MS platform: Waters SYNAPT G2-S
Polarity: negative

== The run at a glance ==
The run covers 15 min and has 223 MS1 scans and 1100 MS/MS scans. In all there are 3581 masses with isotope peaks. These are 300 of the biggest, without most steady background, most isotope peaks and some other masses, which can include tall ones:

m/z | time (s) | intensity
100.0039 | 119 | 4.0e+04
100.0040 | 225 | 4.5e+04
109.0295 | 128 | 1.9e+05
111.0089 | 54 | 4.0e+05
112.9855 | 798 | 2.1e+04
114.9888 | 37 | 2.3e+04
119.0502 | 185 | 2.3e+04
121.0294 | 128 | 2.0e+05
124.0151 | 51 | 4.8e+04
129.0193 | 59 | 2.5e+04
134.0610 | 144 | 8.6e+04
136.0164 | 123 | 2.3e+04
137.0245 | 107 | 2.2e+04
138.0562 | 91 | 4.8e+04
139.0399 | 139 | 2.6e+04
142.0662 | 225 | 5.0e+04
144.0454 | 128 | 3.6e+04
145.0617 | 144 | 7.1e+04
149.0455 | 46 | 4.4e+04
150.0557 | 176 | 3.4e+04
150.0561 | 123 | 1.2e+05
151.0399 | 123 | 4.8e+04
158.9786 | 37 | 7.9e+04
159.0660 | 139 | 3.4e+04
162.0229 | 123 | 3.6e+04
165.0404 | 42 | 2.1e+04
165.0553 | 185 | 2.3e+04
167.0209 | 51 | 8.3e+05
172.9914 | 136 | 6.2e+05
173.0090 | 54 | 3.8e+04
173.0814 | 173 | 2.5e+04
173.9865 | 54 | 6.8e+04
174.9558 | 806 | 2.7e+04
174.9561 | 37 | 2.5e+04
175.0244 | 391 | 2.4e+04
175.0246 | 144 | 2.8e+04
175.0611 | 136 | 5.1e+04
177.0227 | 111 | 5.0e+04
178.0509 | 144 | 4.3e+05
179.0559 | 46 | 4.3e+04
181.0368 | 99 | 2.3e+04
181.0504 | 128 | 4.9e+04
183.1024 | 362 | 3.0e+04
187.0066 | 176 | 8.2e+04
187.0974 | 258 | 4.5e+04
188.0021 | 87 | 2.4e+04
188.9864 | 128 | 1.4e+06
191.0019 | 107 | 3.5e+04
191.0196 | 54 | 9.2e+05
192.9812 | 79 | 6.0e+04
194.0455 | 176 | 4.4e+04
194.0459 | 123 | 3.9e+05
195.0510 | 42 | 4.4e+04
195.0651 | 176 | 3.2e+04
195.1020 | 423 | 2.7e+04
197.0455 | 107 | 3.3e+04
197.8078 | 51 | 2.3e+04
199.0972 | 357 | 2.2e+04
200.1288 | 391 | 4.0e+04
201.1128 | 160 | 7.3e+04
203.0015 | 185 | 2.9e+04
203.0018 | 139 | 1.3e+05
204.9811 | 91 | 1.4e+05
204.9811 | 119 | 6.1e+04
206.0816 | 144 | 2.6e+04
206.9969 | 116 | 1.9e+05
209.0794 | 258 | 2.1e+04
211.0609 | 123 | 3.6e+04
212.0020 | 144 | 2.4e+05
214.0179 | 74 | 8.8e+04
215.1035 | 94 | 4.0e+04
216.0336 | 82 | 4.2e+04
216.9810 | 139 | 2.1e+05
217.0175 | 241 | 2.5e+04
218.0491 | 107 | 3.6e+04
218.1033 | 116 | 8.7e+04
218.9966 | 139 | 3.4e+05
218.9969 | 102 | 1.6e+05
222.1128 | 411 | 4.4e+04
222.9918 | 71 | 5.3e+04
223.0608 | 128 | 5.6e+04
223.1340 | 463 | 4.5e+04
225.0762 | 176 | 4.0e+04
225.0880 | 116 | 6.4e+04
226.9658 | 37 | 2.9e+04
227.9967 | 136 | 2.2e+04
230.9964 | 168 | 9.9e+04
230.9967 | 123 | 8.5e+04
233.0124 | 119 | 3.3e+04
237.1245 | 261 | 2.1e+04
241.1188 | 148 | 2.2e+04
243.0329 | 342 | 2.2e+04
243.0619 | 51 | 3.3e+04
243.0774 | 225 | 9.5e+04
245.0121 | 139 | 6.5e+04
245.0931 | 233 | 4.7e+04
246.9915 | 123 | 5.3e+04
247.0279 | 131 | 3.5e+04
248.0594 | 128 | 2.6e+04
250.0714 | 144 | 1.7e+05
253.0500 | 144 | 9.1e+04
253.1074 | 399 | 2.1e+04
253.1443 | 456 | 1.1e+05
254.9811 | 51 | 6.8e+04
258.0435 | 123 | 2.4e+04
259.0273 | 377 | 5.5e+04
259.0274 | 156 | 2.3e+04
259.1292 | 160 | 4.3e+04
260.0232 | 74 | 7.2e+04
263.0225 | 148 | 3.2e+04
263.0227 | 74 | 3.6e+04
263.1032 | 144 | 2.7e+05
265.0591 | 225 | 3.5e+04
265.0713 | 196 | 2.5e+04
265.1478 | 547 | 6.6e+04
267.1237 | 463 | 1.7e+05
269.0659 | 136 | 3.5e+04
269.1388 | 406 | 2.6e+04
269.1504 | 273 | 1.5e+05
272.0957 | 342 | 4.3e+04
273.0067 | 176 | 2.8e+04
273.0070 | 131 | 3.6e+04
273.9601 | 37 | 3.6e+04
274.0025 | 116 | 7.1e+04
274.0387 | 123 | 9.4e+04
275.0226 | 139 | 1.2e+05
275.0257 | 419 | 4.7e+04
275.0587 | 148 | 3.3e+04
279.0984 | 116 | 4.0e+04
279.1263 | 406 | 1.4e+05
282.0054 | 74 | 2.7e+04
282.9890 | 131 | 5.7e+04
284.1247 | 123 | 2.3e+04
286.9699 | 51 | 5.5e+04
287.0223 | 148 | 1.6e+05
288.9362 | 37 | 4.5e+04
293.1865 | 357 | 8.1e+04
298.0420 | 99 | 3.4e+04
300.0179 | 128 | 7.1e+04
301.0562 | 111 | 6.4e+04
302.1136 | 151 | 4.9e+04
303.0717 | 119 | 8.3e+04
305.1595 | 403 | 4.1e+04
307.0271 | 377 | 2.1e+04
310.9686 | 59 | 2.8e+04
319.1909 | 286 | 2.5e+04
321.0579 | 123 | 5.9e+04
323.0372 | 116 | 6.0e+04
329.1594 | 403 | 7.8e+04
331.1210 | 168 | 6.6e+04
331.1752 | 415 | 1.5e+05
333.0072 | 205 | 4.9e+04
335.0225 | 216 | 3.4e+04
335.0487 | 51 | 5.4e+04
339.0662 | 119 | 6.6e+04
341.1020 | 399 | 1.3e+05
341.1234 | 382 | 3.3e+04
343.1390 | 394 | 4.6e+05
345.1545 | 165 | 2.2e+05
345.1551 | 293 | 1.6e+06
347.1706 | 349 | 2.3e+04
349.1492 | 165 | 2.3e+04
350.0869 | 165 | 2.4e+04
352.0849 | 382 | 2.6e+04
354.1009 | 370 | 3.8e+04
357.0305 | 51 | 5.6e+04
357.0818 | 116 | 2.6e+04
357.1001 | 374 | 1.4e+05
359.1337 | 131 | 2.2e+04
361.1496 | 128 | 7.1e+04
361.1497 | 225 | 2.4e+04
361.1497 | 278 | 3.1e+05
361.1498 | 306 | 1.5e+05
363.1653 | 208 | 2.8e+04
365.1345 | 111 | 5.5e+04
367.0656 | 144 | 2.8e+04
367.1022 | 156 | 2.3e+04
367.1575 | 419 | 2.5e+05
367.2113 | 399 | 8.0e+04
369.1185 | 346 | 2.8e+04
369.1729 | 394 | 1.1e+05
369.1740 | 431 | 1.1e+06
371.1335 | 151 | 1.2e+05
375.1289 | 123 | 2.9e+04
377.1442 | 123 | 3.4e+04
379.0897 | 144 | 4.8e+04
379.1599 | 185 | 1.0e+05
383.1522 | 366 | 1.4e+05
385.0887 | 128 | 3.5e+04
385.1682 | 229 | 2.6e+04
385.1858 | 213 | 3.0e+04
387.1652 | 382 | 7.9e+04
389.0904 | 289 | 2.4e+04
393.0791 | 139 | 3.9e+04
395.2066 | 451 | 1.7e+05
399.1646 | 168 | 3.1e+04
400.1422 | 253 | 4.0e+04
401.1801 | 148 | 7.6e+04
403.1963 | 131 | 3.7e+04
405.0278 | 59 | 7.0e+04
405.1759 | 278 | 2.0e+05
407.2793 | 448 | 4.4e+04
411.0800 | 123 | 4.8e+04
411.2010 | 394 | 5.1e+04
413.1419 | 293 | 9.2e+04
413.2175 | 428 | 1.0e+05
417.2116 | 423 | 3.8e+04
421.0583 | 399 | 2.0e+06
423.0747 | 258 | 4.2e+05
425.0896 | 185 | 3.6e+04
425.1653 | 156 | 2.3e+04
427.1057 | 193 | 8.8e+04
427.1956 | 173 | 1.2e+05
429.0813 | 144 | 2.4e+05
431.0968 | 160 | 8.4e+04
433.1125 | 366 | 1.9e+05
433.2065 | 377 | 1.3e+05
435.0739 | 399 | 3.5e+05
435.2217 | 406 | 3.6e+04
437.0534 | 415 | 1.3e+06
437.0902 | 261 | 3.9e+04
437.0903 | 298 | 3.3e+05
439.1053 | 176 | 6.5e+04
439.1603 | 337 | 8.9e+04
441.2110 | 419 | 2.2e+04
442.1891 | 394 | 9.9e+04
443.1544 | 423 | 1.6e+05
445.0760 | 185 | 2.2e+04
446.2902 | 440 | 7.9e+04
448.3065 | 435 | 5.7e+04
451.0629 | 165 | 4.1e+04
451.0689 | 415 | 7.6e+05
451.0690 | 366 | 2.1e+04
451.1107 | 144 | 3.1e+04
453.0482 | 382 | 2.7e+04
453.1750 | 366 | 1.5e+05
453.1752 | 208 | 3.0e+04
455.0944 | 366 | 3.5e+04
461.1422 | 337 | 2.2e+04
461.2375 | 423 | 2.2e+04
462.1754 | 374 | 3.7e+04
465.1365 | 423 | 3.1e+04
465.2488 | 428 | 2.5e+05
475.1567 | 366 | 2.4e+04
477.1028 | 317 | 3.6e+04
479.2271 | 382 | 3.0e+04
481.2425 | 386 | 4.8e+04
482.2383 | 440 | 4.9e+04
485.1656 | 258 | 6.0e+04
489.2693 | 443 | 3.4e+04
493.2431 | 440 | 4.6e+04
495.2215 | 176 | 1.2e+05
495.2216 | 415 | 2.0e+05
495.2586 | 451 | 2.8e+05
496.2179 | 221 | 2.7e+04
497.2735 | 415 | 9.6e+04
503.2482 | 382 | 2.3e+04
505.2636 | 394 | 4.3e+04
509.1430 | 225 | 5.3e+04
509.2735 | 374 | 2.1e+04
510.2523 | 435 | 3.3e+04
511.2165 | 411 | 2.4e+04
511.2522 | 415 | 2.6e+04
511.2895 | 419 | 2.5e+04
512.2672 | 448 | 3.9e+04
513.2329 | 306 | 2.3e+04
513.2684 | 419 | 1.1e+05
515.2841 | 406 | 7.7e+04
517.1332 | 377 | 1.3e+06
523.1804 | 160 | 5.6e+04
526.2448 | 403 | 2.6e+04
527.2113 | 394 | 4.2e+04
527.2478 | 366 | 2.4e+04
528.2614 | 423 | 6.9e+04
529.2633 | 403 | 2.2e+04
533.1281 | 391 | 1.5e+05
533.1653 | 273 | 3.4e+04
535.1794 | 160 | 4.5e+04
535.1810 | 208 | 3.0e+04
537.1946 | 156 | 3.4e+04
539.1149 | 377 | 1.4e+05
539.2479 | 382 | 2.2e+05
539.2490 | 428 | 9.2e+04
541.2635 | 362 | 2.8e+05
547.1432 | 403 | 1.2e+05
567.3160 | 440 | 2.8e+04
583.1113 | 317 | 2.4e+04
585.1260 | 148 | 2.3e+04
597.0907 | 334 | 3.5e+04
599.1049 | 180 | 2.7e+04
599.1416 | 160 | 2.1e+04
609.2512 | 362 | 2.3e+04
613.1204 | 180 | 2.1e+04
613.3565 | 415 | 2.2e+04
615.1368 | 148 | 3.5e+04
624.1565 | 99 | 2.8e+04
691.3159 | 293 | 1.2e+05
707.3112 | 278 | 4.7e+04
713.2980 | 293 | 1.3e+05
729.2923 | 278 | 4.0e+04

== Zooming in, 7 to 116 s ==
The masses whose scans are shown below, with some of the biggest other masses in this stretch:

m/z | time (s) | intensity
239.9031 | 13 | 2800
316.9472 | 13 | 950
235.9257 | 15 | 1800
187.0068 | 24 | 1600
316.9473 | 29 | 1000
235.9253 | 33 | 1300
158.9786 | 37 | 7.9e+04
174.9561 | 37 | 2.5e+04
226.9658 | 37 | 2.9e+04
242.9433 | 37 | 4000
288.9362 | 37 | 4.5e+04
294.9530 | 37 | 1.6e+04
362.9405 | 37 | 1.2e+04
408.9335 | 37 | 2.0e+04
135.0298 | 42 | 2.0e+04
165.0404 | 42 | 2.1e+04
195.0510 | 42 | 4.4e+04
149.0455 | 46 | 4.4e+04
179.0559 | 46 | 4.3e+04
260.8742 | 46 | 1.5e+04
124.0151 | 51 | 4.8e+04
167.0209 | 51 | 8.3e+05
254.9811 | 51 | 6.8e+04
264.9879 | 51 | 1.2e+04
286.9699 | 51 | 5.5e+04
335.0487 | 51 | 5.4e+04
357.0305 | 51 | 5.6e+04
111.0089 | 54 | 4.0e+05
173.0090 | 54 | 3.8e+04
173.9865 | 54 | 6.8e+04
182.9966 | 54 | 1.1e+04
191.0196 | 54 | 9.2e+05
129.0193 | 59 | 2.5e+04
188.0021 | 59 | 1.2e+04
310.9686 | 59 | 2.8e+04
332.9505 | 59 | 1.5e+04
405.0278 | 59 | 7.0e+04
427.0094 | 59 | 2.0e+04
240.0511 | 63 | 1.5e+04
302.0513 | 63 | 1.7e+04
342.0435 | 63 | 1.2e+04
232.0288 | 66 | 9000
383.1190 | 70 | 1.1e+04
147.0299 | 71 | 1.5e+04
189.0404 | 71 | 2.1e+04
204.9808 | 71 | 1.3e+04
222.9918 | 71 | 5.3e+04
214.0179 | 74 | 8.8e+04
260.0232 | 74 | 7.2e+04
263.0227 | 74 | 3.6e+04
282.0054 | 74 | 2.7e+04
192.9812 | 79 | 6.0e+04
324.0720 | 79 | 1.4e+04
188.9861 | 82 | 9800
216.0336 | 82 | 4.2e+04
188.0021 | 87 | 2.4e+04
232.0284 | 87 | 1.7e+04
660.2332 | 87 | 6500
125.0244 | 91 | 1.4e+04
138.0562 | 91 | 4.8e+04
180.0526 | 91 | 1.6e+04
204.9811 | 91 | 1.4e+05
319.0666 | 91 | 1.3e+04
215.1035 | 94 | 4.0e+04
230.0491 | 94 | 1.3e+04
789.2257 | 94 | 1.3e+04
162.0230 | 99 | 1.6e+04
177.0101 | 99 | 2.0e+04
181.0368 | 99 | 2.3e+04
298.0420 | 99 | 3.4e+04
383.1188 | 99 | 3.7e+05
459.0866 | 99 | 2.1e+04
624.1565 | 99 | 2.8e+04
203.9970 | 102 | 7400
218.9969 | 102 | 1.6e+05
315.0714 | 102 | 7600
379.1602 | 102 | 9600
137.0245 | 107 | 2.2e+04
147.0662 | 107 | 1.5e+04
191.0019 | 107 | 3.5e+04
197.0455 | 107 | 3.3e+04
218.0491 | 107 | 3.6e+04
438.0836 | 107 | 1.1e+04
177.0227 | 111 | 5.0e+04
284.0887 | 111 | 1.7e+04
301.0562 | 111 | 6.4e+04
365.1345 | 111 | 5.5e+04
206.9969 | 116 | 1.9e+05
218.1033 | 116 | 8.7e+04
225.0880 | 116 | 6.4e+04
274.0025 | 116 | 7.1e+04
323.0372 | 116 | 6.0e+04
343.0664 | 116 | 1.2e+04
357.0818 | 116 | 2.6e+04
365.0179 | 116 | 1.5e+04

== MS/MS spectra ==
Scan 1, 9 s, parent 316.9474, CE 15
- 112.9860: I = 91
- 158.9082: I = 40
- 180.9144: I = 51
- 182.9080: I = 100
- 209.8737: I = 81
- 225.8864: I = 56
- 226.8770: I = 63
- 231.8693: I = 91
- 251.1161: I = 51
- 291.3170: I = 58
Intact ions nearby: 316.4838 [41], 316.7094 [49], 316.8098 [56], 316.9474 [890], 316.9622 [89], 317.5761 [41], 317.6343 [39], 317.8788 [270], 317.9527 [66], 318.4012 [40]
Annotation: Reads as inorganic or metal-containing ion. This scan alone may not settle the call.

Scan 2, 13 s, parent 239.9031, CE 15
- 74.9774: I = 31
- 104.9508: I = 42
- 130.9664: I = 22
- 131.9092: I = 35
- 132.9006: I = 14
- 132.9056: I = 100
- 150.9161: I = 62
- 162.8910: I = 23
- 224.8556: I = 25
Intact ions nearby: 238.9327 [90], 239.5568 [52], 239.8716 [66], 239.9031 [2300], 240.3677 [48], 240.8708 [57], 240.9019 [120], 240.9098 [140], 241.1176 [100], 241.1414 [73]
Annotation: Reads as inorganic or metal-containing ion. This scan alone may not settle the call.

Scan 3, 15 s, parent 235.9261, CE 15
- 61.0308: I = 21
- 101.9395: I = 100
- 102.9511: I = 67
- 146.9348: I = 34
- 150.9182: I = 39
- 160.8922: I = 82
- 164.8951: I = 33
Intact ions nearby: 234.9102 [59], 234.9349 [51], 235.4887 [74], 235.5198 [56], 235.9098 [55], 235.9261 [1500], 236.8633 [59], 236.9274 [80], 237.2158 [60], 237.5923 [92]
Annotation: Reads as inorganic or metal-containing ion. This scan alone may not settle the call.

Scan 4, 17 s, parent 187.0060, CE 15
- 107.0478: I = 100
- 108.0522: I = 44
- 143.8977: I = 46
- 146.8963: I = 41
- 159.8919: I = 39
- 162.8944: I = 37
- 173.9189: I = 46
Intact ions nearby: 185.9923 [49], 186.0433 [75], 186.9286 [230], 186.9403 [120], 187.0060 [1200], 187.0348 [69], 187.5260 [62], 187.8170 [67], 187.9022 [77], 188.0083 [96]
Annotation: The ion is C7H7O4S-. This scan alone may not settle the call. Some main peaks are unassigned, so the spectrum may be mixed.

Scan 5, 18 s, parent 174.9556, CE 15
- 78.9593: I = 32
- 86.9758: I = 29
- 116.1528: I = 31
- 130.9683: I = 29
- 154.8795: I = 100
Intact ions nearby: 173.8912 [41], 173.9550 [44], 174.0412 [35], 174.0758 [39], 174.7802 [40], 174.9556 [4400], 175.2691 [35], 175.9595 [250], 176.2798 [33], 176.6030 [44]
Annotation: Reads as inorganic or metal-containing ion. This scan alone may not settle the call.

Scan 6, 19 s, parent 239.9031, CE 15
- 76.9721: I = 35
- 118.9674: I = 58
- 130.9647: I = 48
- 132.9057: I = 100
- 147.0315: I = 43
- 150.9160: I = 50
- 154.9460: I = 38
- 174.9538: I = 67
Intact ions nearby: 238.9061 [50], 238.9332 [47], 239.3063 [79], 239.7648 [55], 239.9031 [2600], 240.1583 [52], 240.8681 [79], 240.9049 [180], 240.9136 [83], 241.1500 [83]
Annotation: Reads as inorganic or metal-containing ion. This scan alone may not settle the call.

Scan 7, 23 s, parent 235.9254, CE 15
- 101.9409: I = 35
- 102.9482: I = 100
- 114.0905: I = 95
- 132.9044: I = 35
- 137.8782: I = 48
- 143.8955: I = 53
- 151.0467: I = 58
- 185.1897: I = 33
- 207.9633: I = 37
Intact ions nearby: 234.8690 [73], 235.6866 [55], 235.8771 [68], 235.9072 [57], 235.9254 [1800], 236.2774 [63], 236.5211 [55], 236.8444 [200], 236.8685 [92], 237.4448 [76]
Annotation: Reads as inorganic or metal-containing ion. This scan alone may not settle the call.

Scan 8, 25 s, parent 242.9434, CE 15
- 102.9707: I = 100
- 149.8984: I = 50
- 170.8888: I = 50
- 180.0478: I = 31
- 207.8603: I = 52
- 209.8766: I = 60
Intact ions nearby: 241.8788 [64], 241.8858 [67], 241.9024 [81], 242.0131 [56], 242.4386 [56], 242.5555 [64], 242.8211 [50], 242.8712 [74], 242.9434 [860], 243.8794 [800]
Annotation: Reads as inorganic or metal-containing ion. This scan alone may not settle the call.

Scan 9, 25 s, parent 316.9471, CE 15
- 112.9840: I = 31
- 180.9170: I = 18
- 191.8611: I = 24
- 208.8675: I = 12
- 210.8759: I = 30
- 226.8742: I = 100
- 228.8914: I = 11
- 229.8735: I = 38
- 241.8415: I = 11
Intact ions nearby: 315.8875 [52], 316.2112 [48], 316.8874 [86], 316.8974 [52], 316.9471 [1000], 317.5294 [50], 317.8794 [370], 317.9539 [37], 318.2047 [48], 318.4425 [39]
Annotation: Reads as inorganic or metal-containing ion. This scan alone may not settle the call.

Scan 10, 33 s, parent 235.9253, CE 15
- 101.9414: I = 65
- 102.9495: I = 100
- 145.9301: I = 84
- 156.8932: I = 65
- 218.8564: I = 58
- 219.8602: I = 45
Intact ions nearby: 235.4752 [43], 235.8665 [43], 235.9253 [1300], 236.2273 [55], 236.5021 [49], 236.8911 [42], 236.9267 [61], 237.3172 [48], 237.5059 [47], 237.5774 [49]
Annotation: Reads as inorganic or metal-containing ion. This scan alone may not settle the call.

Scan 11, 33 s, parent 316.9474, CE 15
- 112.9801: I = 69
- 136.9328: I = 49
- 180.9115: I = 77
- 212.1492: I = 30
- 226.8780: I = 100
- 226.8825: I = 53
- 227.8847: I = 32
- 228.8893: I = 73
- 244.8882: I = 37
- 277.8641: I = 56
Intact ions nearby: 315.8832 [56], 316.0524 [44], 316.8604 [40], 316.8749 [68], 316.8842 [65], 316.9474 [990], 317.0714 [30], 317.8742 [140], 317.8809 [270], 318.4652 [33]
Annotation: Reads as inorganic or metal-containing ion. This scan alone may not settle the call.

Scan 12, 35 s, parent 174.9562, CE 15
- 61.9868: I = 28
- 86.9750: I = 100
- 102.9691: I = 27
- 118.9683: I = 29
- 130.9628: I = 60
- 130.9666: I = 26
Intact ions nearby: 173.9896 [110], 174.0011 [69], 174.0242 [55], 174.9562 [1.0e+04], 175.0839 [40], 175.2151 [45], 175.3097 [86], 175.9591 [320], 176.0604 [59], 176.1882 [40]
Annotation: Reads as calcium adduct ion (CaC4H2NO3Na-).

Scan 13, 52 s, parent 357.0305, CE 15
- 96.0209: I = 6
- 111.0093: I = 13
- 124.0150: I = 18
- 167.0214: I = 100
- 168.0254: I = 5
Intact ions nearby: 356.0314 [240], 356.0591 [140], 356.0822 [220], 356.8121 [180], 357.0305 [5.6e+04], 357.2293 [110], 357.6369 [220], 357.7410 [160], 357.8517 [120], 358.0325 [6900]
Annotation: The ion is C10H6N8NaO6-. This ion alone may not settle the call.
Peak formulas, by exact mass:
  96.0209 C3H2N3O-
  124.0150 C4H2N3O2-

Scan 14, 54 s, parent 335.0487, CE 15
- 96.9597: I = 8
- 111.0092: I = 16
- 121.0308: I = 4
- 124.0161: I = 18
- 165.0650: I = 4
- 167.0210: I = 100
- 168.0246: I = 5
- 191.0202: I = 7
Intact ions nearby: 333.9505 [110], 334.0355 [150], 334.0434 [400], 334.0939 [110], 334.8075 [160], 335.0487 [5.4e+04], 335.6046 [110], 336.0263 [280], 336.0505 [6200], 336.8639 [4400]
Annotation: The ion is C10H7N8O6-.
Peak formulas, by exact mass:
  124.0161 C4H2N3O2-
  167.0210 C5H3N4O3-

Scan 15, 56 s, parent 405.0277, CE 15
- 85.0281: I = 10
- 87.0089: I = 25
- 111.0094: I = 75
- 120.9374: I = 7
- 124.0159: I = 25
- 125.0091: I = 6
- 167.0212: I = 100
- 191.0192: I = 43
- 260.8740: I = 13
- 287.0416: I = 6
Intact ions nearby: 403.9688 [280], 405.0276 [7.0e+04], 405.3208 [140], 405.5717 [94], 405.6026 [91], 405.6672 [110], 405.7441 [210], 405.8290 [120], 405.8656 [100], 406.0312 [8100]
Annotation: No confident formula. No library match.

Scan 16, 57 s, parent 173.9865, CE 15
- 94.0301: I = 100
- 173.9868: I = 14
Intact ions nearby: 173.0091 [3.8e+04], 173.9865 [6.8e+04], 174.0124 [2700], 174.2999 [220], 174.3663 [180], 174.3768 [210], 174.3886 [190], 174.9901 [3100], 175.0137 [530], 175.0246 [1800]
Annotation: Ion C5H4NO4S-, likely [M-H]- of C5H5NO4S; structure open.
Peak formulas, by exact mass:
  94.0301 C5H4NO- (SO3 lost)
  173.9868 C5H4NO4S- (precursor)

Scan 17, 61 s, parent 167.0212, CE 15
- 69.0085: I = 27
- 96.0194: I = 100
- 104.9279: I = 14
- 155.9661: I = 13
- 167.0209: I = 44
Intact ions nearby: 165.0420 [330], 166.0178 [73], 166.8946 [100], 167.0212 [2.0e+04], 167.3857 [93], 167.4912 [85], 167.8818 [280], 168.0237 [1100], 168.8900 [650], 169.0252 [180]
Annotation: Ion C5H3N4O3-, likely [M-H]- of C5H4N4O3; structure open.
Peak formulas, by exact mass:
  69.0085 C2HN2O- (C3H2N2O2 lost)
  96.0194 C3H2N3O- (C2HNO2 lost)
  167.0209 C5H3N4O3- (precursor)
Possible structures for C5H4N4O3 [M-H]- (probability):
  Uric acid, O=c1[nH]c(=O)c2[nH]c(O)nc2[nH]1 (0.32)
  2,4-dihydro-1H-pyrazolo[4,3-d]pyrimidine-3,5,7-trione, O=c1[nH]c(=O)c2[nH][nH]c(=O)c2[nH]1 (0.07)
  something else (0.61)

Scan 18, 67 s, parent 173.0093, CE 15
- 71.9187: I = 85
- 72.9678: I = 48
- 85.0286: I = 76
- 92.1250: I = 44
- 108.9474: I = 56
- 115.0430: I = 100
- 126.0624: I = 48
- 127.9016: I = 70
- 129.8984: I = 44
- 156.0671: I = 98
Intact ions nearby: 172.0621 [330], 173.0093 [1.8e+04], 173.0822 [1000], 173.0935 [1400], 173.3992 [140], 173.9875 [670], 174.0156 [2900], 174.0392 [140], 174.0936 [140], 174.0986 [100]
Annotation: Ion C6H5O6-, likely [M-H]- of C6H6O6; structure open. Some main peaks are unassigned, so the spectrum may be mixed.

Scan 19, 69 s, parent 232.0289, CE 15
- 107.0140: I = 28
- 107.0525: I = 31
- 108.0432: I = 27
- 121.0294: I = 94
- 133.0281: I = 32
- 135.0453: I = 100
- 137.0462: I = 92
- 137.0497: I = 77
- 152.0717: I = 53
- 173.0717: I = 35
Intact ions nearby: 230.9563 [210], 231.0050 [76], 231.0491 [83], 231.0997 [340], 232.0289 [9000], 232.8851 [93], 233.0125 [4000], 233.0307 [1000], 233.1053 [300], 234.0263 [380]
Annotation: The ion is C8H10NO5S-. This scan alone may not settle the call.

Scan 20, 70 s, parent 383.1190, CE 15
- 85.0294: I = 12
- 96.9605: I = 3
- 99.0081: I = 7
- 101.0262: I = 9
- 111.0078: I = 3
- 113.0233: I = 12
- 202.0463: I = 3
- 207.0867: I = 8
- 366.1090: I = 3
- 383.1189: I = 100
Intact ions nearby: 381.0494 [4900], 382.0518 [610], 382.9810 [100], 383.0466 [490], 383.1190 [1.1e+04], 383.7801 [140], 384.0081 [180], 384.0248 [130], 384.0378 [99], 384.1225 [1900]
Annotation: Ion C14H23O12-, likely [M-H]- of C14H24O12; structure open.
Peak formulas, by exact mass:
  85.0294 C4H5O2-
  99.0081 C4H3O3-
  111.0078 C5H3O3-
  113.0233 C5H5O3-
  207.0867 C8H15O6-
  383.1189 C14H23O12- (precursor)
Possible structures for C14H24O12 [M-H]- (probability):
  COCC1OC(OC2C(C(=O)O)OC(O)C(O)C2O)C(O)C(O)C1OC (0.13)
  CC(=O)C1(O)OC(CO)C(OC2OC(CO)C(O)C(O)C2O)C(O)C1O (0.08)
  O=C(O)C1OC(COCC2(CO)OC(CO)C(O)C2O)C(O)C(O)C1O (0.07)
  COC(=O)C1OC(OC2C(O)C(CO)OC(OC)C2O)C(O)C(O)C1O (0.05)
  something else (0.67)

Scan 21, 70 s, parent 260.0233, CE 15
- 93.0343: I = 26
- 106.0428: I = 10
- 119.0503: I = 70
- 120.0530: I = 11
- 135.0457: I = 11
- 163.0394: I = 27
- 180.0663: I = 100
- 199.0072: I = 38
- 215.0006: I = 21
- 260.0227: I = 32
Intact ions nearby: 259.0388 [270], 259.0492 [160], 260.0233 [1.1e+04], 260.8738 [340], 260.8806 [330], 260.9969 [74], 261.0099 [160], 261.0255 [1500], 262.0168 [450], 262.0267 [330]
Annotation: Likely tyrosine O-sulfate, NC(Cc1ccc(OS(=O)(=O)O)cc1)C(=O)O (C9H11NO6S, [M-H]-). Likely class: Carboxylic acids and derivatives.
Peak formulas, by exact mass:
  93.0343 C6H5O-
  119.0503 C8H7O-
  135.0457 C8H7O2-
  163.0394 C9H7O3- (H3NO3S lost)
  180.0663 C9H10NO3- (SO3 lost)
  199.0072 C8H7O4S- (CH3NO2 lost)
  215.0006 C8H7O5S- (CH3NO lost)
  260.0227 C9H10NO6S- (precursor)
Possible structures for C9H11NO6S [M-H]- (probability):
  tyrosine O-sulfate, NC(Cc1ccc(OS(=O)(=O)O)cc1)C(=O)O (0.75)
  something else (0.25)

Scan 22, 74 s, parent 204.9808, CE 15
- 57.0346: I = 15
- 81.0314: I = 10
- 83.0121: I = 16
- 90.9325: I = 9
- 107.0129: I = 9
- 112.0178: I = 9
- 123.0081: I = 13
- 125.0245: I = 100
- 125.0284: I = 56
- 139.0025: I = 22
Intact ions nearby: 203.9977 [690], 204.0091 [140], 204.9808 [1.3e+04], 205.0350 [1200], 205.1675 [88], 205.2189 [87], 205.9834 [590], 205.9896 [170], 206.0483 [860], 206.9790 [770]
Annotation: Tentative composition C6H5O6S-.
Peak formulas, by exact mass:
  57.0346 C3H5O-
  125.0245 C6H5O3- (SO3 lost)
Possible structures for C6H6O6S [M-H]- (probability):
  Pyrogallol-1-O-sulphate, O=S(=O)(O)Oc1cccc(O)c1O (0.16)
  O=S(=O)(O)Oc1cc(O)cc(O)c1 (0.06)
  Pyrogallol-2-O-sulfate, O=S(=O)(O)Oc1c(O)cccc1O (0.05)
  something else (0.73)

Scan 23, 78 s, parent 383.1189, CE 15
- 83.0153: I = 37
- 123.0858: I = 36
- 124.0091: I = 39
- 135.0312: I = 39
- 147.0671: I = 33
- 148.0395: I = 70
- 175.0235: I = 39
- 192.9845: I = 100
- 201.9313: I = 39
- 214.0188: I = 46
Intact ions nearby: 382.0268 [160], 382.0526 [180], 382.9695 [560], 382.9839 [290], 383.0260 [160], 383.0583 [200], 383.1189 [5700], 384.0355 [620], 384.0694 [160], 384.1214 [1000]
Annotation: No confident formula. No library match.

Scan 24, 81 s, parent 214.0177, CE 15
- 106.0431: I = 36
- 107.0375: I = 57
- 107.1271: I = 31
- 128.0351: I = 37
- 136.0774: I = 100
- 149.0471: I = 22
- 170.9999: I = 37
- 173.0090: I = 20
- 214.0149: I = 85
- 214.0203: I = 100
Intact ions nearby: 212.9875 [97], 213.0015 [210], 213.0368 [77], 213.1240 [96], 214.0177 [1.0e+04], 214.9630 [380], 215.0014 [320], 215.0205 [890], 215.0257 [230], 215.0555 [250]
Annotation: Tentative composition C8H8NO4S-. This scan alone may not settle the call.

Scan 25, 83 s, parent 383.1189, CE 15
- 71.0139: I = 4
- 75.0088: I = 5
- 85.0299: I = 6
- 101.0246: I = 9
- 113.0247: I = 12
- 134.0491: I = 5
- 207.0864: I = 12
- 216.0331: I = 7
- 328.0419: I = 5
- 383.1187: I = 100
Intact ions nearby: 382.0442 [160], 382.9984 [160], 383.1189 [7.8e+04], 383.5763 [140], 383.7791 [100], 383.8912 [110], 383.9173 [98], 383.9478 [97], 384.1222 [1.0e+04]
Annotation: Tentative composition C14H23O12-.
Peak formulas, by exact mass:
  71.0139 C3H3O2-
  75.0088 C2H3O3-
  85.0299 C4H5O2-
  101.0246 C4H5O3-
  113.0247 C5H5O3-
  207.0864 C8H15O6-
  383.1187 C14H23O12- (precursor)

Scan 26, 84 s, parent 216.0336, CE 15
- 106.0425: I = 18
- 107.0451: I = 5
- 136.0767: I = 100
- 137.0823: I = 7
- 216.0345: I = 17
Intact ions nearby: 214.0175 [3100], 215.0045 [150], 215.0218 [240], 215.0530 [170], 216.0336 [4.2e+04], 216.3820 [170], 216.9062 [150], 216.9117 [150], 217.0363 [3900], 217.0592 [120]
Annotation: Ion C8H10NO4S-, likely [M-H]- of C8H11NO4S; structure open. Likely class: Organic sulfuric acids and derivatives.
Peak formulas, by exact mass:
  136.0767 C8H10NO- (SO3 lost)
  216.0345 C8H10NO4S- (precursor)
Possible structures for C8H11NO4S [M-H]- (probability):
  Tyramine O-sulfate, NCCc1ccc(OS(=O)(=O)O)cc1 (0.17)
  m-tyramine sulfate, NCCc1cccc(OS(=O)(=O)O)c1 (0.12)
  CNCc1cccc(OS(=O)(=O)O)c1 (in silico) (0.05)
  something else (0.66)

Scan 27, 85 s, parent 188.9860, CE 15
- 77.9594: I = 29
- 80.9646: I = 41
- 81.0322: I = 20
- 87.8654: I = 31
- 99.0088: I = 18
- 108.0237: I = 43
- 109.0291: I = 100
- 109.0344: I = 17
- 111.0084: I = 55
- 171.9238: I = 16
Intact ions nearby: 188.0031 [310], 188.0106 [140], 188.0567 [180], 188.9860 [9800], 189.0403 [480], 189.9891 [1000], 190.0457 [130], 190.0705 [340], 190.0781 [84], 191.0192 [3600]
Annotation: Tentative composition C6H5O5S-.
Peak formulas, by exact mass:
  80.9646 HO3S-
  99.0088 C4H3O3- (C2H2O2S lost)
  109.0291 C6H5O2- (SO3 lost)
  111.0084 C5H3O3- (CH2O2S lost)
Possible structures for C6H6O5S [M-H]- (probability):
  Quinol sulfate, O=S(=O)(O)Oc1ccc(O)cc1 (0.17)
  Dobesilic acid, O=S(=O)(O)c1cc(O)ccc1O (0.06)
  something else (0.77)

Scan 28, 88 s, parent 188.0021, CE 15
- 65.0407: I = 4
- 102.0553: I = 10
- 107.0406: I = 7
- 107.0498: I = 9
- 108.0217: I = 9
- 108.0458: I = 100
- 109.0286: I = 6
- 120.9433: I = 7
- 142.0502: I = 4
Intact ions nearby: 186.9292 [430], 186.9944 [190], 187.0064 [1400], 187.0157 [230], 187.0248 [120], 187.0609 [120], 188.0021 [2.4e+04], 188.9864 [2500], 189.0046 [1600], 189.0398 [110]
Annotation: Ion C6H6NO4S-, likely [M-H]- of C6H7NO4S; structure open. This scan alone may not settle the call.
Peak formulas, by exact mass:
  65.0407 C5H5-
  108.0458 C6H6NO- (SO3 lost)
  109.0286 C6H5O2- (HNO2S lost)
Possible structures for C6H7NO4S [M-H]- (probability):
  2-aminophenol-4-sulfonic acid, Nc1cc(S(=O)(=O)O)ccc1O (0.13)
  something else (0.87)

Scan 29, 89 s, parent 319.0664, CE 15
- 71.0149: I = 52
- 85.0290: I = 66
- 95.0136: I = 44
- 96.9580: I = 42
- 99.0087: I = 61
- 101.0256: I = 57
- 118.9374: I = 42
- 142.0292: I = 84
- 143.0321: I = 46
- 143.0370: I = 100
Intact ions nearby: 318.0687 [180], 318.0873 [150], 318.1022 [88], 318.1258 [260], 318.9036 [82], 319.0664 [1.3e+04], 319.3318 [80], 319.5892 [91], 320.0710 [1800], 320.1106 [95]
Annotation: Tentative composition C12H15O10-. This scan alone may not settle the call. Some main peaks are unassigned, so the spectrum may be mixed.

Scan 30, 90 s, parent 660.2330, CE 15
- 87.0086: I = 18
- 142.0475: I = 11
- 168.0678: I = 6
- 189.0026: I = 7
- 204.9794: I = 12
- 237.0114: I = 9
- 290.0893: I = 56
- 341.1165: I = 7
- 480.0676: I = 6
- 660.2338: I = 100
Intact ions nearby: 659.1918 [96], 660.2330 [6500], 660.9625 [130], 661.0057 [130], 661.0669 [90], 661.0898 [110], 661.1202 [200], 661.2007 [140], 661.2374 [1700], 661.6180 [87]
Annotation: No confident formula. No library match.

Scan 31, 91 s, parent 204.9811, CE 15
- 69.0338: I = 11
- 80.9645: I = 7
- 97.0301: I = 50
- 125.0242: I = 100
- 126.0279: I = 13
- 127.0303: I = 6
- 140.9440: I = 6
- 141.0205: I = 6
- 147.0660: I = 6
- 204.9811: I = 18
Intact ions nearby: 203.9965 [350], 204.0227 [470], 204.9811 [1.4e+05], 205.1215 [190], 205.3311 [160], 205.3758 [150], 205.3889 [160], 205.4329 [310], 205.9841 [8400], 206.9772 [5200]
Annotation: Tentative composition C6H5O6S-.
Peak formulas, by exact mass:
  69.0338 C4H5O-
  80.9645 HO3S-
  97.0301 C5H5O2-
  125.0242 C6H5O3- (SO3 lost)
  141.0205 C6H5O4- (O2S lost)
  204.9811 C6H5O6S- (precursor)

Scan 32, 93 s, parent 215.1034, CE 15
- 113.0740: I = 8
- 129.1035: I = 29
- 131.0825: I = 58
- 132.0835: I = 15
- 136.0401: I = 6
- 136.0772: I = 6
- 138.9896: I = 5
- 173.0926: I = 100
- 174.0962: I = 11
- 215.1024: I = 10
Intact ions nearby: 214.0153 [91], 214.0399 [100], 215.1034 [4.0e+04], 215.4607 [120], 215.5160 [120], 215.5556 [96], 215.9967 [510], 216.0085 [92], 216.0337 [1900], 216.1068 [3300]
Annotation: Likely 2,5-Bis(acetylamino)pentanoic acid, CC(=O)NCCCC(NC(C)=O)C(=O)O (C9H16N2O4, [M-H]-). Likely class: Carboxylic acids and derivatives.
Peak formulas, by exact mass:
  129.1035 C6H13N2O- (C3H2O3 lost)
  131.0825 C5H11N2O2- (C4H4O2 lost)
  136.0401 C7H6NO2-
  136.0772 C8H10NO- (CH5NO3 lost)
  173.0926 C7H13N2O3- (C2H2O lost)
  215.1024 C9H15N2O4- (precursor)
Possible structures for C9H16N2O4 [M-H]- (probability):
  2,5-Bis(acetylamino)pentanoic acid, CC(=O)NCCCC(NC(C)=O)C(=O)O (0.87)
  something else (0.13)

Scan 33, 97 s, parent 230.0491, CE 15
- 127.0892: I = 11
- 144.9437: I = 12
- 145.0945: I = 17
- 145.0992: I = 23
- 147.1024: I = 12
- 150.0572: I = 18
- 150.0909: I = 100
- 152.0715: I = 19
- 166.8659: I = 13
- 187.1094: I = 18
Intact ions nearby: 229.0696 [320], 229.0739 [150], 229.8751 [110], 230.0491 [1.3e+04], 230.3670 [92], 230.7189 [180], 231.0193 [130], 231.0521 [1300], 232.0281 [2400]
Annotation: The ion is C9H12NO4S-. This scan alone may not settle the call. Some main peaks are unassigned, so the spectrum may be mixed.

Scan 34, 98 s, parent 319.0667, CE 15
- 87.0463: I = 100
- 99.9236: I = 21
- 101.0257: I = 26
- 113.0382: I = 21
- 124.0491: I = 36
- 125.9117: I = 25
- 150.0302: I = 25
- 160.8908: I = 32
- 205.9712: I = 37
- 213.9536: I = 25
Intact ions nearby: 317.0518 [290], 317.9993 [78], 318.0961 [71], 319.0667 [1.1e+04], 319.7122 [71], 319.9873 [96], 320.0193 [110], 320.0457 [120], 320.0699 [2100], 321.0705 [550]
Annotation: Tentative composition C12H15O10-. This scan alone may not settle the call. Some main peaks are unassigned, so the spectrum may be mixed.

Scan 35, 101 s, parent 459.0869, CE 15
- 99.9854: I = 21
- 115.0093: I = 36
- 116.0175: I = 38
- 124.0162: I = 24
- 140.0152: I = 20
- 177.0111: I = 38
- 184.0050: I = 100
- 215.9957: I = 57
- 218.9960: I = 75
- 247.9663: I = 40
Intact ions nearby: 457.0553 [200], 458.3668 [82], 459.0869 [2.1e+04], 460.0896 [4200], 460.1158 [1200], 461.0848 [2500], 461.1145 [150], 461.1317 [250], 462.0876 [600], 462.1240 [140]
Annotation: Ranked ion formulas (unconfirmed): C21H19N2O8S- 0.12. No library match.

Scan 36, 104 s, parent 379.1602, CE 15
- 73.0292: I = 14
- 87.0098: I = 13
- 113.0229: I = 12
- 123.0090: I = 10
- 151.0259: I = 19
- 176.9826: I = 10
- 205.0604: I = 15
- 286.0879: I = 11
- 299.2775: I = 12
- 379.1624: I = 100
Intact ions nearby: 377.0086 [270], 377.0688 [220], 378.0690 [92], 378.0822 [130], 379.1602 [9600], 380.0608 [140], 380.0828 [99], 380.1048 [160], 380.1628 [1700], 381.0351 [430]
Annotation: Tentative composition C16H27O10-.

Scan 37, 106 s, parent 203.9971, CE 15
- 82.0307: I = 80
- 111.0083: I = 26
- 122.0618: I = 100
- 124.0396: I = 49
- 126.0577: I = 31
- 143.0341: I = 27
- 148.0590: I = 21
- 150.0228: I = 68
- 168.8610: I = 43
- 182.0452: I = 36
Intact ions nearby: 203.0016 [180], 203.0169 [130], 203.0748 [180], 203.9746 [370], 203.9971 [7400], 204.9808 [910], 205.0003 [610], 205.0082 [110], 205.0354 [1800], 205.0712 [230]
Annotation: Losses from the precursor: SO3 to 124.0396. No confident formula. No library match.

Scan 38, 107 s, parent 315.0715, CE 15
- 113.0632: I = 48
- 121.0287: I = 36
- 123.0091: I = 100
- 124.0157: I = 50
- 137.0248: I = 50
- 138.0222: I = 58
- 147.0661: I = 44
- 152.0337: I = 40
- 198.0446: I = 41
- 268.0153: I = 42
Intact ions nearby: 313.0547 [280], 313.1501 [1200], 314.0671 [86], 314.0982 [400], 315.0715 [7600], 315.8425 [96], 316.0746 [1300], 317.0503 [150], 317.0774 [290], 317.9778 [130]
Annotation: Tentative composition C13H15O9-. Some main peaks are unassigned, so the spectrum may be mixed.

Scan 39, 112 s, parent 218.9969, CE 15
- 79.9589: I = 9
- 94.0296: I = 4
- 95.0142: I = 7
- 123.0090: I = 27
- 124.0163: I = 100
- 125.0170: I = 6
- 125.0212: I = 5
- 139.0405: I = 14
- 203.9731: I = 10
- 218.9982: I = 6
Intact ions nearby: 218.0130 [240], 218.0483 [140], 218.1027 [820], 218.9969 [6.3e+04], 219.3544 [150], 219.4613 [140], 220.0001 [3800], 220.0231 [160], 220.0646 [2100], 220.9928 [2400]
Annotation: Ion C7H7O6S-, likely [M-H]- of C7H8O6S; structure open.
Peak formulas, by exact mass:
  95.0142 C5H3O2-
  139.0405 C7H7O3- (SO3 lost)
  218.9982 C7H7O6S- (precursor)

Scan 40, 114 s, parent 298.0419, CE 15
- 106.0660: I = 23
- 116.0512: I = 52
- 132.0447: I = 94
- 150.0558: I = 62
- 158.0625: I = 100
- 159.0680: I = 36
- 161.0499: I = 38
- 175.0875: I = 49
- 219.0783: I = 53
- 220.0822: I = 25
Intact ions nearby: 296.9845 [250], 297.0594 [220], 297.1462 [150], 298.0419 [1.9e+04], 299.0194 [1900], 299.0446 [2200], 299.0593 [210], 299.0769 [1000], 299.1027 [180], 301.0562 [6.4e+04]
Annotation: Ranked ion formulas (unconfirmed): C11H13N3O3PS- 0.17. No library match.

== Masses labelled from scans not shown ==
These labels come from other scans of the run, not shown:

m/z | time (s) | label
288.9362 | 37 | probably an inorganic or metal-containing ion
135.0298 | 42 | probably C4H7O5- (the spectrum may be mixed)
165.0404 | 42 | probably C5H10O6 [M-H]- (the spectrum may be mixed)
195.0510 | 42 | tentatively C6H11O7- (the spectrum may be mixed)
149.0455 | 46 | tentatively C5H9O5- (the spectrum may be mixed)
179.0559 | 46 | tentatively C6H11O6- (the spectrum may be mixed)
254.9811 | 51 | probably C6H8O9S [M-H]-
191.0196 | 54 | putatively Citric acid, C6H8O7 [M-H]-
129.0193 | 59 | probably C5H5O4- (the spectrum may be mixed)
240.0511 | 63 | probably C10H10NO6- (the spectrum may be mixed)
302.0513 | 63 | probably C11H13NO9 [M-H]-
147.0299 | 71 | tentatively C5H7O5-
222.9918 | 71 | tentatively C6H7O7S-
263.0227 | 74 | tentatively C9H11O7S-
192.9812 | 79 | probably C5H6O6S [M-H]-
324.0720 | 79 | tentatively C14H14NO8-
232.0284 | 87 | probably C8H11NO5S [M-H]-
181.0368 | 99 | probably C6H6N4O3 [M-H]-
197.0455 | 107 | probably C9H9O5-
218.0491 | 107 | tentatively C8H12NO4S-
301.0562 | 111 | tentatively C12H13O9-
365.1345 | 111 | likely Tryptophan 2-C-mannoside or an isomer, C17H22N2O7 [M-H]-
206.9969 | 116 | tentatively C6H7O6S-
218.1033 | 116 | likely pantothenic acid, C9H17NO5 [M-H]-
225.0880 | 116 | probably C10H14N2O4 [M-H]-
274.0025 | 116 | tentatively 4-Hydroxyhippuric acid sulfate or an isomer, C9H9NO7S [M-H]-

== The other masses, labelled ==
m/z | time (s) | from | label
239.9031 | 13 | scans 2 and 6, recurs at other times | probably an inorganic or metal-containing ion (perhaps background, or a peak's tail)
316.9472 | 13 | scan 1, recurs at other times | probably an inorganic or metal-containing ion (perhaps background, or a peak's tail)
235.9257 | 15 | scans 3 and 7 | probably an inorganic or metal-containing ion
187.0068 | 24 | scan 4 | probably C7H7O4S- (the spectrum may be mixed)
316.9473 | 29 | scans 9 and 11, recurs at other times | probably an inorganic or metal-containing ion (perhaps background, or a peak's tail)
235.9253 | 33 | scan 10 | probably an inorganic or metal-containing ion
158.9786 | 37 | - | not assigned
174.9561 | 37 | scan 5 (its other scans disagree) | probably an inorganic or metal-containing ion
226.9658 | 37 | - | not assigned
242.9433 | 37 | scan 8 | probably an inorganic or metal-containing ion
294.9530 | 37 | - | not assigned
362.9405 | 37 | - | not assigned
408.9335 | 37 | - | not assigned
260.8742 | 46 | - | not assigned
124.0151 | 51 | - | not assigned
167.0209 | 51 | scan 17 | probably C5H4N4O3 [M-H]-
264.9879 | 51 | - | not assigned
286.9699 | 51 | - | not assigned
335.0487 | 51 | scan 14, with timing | probably [2M-H]- of the molecule that gives 167.0209 (C5H4N4O3)
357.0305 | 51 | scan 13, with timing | probably [2M+Na-2H]- of the molecule that gives 167.0209 (C5H4N4O3)
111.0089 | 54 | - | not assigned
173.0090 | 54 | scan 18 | probably C6H6O6 [M-H]- (the spectrum may be mixed)
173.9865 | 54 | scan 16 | probably C5H5NO4S [M-H]-
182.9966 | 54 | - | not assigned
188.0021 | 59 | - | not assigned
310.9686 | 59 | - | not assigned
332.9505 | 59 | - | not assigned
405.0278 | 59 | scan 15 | not assigned
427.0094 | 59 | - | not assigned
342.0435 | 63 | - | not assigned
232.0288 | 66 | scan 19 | probably C8H10NO5S-
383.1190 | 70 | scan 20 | probably C14H24O12 [M-H]-
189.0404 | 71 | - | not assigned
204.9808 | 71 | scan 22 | tentatively C6H5O6S-
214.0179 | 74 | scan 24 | tentatively C8H8NO4S-
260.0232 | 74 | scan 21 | likely tyrosine O-sulfate, C9H11NO6S [M-H]-
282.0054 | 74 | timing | probably [M+Na-2H]- of the molecule that gives 260.0232 (likely tyrosine O-sulfate)
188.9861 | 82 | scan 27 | tentatively C6H5O5S-
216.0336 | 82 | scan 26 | probably C8H11NO4S [M-H]-
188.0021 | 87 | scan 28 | probably C6H7NO4S [M-H]-
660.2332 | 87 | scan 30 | not assigned
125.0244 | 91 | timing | probably an in-source fragment of the molecule that gives 204.9811 (tentatively C6H5O6S-)
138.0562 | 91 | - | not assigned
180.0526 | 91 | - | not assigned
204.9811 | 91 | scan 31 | tentatively C6H5O6S-
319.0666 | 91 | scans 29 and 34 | tentatively C12H15O10- (the spectrum may be mixed)
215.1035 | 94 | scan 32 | likely 2,5-Bis(acetylamino)pentanoic acid, C9H16N2O4 [M-H]-
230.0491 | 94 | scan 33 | probably C9H12NO4S- (the spectrum may be mixed)
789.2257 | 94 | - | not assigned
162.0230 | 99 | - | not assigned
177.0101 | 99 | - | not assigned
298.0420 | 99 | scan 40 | not assigned
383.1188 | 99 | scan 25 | tentatively C14H23O12-
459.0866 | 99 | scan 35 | not assigned
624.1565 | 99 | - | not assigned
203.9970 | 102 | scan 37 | not assigned
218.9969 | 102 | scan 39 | probably C7H8O6S [M-H]-
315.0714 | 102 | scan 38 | tentatively C13H15O9- (the spectrum may be mixed)
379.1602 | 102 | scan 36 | tentatively C16H27O10-
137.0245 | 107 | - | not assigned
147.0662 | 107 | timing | probably an in-source fragment of the molecule that gives 315.0714 (tentatively C13H15O9-)
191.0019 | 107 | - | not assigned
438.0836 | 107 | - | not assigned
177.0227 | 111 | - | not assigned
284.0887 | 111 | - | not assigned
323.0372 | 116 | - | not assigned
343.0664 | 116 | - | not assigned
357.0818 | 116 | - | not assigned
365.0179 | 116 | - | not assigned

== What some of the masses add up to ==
- At 51 s, 3 masses probably come from one molecule, C5H4N4O3: 167.0209 [M-H]-, 335.0487 [2M-H]- and 357.0305 [2M+Na-2H]-.
- At 74 s, 2 masses probably come from one molecule, likely tyrosine O-sulfate (C9H11NO6S): 260.0232 [M-H]- and 282.0054 [M+Na-2H]-.